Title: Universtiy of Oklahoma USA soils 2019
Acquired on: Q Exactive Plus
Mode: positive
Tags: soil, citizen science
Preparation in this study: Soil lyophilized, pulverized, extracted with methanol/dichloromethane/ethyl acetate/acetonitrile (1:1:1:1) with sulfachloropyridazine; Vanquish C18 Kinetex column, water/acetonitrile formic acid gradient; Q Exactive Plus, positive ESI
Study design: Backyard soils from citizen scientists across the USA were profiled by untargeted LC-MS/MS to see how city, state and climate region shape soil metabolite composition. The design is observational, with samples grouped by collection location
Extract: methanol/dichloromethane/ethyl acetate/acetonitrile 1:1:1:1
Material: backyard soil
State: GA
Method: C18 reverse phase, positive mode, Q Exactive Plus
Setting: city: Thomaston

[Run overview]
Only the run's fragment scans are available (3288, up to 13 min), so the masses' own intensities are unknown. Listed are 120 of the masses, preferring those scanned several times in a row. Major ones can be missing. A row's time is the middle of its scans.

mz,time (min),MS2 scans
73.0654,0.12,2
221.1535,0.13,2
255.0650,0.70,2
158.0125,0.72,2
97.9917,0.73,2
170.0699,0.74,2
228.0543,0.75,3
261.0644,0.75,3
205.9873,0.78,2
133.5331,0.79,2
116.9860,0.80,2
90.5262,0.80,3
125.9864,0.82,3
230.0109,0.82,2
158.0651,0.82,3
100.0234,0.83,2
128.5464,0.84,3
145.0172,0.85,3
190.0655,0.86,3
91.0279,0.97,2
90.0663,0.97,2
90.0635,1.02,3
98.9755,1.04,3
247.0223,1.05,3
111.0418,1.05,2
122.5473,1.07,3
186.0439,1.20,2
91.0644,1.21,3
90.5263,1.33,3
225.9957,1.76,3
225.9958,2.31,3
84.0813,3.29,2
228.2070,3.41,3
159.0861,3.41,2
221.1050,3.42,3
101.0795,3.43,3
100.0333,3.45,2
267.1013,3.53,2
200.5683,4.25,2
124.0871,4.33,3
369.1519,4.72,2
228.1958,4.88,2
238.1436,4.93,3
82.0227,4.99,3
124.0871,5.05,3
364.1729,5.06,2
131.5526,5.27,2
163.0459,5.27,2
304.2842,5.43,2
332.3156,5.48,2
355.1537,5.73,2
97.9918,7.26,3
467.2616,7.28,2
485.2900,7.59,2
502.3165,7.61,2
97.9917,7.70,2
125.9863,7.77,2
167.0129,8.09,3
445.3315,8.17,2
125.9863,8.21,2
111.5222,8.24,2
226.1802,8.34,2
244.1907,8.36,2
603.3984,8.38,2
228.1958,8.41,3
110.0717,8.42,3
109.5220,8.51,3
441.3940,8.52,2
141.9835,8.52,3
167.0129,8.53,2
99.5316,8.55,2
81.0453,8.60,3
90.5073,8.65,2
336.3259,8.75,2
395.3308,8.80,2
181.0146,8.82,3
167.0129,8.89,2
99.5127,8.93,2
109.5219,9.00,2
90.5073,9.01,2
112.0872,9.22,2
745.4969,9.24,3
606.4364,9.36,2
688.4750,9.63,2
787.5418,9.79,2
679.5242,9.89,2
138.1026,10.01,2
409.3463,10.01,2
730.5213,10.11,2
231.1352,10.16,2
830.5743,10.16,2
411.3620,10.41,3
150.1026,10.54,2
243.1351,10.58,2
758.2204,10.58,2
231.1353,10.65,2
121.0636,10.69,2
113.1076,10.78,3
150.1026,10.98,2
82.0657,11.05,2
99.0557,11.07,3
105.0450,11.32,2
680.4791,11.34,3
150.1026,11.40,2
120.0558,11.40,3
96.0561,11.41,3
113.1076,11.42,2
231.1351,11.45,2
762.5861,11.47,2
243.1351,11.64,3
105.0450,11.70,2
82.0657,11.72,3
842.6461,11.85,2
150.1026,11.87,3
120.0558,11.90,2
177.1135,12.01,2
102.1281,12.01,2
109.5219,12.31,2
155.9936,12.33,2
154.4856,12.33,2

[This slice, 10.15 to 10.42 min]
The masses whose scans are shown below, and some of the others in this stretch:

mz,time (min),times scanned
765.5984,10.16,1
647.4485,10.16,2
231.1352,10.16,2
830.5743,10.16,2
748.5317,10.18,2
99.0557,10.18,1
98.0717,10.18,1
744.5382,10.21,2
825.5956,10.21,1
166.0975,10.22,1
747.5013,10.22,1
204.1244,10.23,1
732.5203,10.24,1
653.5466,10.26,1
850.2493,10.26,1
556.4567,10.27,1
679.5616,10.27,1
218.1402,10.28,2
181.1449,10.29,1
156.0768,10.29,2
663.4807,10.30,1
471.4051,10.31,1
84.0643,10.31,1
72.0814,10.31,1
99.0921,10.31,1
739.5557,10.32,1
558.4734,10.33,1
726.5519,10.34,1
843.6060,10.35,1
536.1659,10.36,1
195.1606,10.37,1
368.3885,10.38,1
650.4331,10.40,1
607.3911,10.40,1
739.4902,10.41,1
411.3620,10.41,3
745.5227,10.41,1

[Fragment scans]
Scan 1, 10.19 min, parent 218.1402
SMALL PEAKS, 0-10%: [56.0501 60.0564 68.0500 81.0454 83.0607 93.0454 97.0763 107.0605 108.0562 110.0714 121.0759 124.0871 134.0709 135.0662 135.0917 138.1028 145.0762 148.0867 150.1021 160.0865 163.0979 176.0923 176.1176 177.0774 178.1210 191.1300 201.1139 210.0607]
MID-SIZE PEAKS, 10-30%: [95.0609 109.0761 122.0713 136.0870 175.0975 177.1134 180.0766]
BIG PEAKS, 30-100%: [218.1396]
Ion formula C11H16N5+; adduct and structure open. A better scan would help confirm this.

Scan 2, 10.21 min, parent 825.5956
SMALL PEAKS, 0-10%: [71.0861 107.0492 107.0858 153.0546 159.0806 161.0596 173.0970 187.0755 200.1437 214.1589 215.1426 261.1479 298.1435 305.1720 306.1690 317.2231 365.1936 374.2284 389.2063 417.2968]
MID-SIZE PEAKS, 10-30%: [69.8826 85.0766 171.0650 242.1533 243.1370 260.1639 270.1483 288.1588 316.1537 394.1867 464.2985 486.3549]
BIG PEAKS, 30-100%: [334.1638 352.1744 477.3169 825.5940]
Fragments with one fitting formula: 85.0766 C4H9N2+, 71.0861 C5H11+.

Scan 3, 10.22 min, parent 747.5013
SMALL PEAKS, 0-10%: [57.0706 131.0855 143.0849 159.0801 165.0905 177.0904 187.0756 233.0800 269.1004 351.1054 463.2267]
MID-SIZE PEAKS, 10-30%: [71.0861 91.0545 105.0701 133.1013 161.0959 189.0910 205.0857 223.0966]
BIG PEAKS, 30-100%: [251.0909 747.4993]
Candidate ion formulas, none certain: C50H67O5+, score 0.10. Fragments with one fitting formula: 133.1013 C10H13+, 105.0701 C8H9+, 91.0545 C7H7+, 71.0861 C5H11+, 57.0706 C4H9+.

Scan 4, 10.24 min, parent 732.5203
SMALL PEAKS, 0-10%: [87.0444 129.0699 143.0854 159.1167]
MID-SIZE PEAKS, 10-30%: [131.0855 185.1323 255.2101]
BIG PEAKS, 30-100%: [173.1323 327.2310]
Tentatively CC(C)c1ccc2c(c1)CCC1C(C)(C(=O)OCCOCCOCCOC(=O)C3(C)CCCC4(C)c5ccc(C(C)C)cc5CCC34)CCCC21C (C46H66O6, [M+NH4]+). Class: Prenol lipids.
Possible structures for C46H66O6 [M+NH4]+ (probability):
- CC(C)c1ccc2c(c1)CCC1C(C)(C(=O)OCCOCCOCCOC(=O)C3(C)CCCC4(C)c5ccc(C(C)C)cc5CCC34)CCCC21C 65%
- none of these 35%

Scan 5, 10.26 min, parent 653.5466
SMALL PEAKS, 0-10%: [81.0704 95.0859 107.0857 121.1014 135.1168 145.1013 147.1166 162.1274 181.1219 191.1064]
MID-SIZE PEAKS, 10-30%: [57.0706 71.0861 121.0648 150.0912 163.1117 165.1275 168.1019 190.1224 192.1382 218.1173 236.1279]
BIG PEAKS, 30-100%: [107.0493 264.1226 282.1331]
Candidate ion formulas, none certain: C38H73N2O6+, score 0.16. Fragments with one fitting formula: 162.1274 C11H16N+, 145.1013 C11H13+, 121.1014 C9H13+, 71.0861 C5H11+, 57.0706 C4H9+.

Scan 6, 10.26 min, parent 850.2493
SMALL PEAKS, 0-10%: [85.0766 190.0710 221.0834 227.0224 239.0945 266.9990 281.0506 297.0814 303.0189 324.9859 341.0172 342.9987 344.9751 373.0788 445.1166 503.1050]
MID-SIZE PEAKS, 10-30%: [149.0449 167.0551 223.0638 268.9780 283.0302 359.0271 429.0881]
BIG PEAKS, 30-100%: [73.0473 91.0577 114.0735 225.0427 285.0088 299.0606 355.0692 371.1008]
Likely siloxane background ion.

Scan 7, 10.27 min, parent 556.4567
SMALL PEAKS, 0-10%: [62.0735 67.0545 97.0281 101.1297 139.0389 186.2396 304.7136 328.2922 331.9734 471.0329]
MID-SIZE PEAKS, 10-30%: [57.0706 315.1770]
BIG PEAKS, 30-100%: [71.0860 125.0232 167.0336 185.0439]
Ion formula probably C32H62NO6+.

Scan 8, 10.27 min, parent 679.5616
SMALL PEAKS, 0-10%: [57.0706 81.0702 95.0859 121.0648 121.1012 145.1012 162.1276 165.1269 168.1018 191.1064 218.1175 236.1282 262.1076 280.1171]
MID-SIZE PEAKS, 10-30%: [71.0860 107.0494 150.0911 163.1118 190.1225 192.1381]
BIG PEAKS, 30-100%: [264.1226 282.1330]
Candidate ion formulas, none certain: C40H75N2O6+, score 0.15. Fragments with one fitting formula: 71.0860 C5H11+, 57.0706 C4H9+.

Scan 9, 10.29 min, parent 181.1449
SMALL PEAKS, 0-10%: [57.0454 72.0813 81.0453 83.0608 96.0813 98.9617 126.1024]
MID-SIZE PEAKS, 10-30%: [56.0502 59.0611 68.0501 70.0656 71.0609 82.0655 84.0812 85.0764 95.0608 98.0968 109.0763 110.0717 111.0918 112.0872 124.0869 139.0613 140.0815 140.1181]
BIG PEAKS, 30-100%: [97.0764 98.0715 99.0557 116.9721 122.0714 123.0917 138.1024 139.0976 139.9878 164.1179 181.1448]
Ion formula probably C9H17N4+.

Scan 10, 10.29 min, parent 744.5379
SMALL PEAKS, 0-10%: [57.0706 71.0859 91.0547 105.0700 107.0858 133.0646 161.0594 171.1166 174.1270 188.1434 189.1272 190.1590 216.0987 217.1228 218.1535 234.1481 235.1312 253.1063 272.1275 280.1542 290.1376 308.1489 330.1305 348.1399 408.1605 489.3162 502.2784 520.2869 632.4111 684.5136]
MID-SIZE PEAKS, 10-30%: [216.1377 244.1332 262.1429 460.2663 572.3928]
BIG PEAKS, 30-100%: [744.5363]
Fragments with one fitting formula: 171.1166 C13H15+, 107.0858 C8H11+, 105.0700 C8H9+, 71.0859 C5H11+, 57.0706 C4H9+.

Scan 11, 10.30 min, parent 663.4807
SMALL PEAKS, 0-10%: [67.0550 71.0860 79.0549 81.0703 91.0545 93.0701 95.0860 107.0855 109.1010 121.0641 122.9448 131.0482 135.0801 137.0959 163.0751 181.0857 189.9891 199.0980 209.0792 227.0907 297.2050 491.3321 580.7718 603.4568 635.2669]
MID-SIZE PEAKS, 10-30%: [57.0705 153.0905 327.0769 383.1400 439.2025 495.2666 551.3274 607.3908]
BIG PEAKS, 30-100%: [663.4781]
Fragments with one fitting formula: 109.1010 C8H13+, 107.0855 C8H11+, 93.0701 C7H9+, 71.0860 C5H11+, 57.0705 C4H9+.

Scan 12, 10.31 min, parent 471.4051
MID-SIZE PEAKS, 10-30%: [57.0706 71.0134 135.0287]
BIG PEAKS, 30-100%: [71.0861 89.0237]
Ion formula C28H55O5+; adduct and structure open.

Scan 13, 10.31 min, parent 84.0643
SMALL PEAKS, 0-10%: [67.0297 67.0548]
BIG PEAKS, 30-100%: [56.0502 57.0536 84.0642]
Mass differences fit HCN to 57.0536.

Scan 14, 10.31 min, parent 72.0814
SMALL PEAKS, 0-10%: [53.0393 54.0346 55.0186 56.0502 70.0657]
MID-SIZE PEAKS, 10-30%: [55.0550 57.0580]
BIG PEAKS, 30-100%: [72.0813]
Likely formula C4H9N ([M+H]+, ion C4H10N+).
Possible structures (probability):
- Pyrrolidine, C1CCNC1 as [M+H]+ 42%
- 1-amino-2-methylpropan-2-ol, CC(C)(O)CN as [M+H-H2O]+ 5%
- none of these 53%

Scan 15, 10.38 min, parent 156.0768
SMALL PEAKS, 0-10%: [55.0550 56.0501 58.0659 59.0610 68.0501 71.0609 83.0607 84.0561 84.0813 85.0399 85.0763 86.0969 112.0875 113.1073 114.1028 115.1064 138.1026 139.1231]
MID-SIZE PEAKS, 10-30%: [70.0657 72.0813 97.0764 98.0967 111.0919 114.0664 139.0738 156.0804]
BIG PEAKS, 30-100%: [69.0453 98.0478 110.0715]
Likely formula C6H9N3O2 ([M+H]+, ion C6H10N3O2+).
Possible structures for C6H9N3O2 [M+H]+ (probability):
- histidine, NC(Cc1c[nH]cn1)C(=O)O 13%
- 3-(1-Pyrazolyl)-alanine, NC(Cn1cccn1)C(=O)O 7%
- 2-(pyrazol-1-ylamino)propanoic acid, CC(Nn1cccn1)C(=O)O 7%
- none of these 73%

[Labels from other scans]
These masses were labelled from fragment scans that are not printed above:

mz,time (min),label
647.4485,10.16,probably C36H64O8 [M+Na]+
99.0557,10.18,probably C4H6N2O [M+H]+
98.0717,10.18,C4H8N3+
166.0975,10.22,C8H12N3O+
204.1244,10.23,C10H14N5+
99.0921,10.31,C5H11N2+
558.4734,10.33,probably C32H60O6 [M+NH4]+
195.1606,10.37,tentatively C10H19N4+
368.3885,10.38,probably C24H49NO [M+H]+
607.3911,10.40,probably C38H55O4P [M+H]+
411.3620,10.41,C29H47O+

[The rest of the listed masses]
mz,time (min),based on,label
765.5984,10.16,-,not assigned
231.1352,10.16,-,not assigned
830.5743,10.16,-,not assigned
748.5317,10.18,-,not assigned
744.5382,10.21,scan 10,not assigned
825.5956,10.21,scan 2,not assigned
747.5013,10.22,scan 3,not assigned
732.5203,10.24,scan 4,"tentatively CC(C)c1ccc2c(c1)CCC1C(C)(C(=O)OCCOCCOCCOC(=O)C3(C)CCCC4(C)c5ccc(C(C)C)cc5CCC34)CCCC21C, C46H66O6 [M+NH4]+, usually a lab contaminant"
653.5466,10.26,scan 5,not assigned
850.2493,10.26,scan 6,probably a siloxane background ion
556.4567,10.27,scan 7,tentatively C32H62NO6+
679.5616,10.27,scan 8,not assigned
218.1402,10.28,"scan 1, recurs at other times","probably C11H16N5+ (perhaps background, or a peak's tail)"
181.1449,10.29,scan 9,tentatively C9H17N4+
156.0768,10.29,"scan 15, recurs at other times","probably C6H9N3O2 [M+H]+ (perhaps background, or a peak's tail)"
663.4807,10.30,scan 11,not assigned
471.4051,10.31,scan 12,C28H55O5+
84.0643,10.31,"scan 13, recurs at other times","not assigned (perhaps background, or a peak's tail)"
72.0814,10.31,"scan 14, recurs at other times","probably C4H9N [M+H]+ (perhaps background, or a peak's tail)"
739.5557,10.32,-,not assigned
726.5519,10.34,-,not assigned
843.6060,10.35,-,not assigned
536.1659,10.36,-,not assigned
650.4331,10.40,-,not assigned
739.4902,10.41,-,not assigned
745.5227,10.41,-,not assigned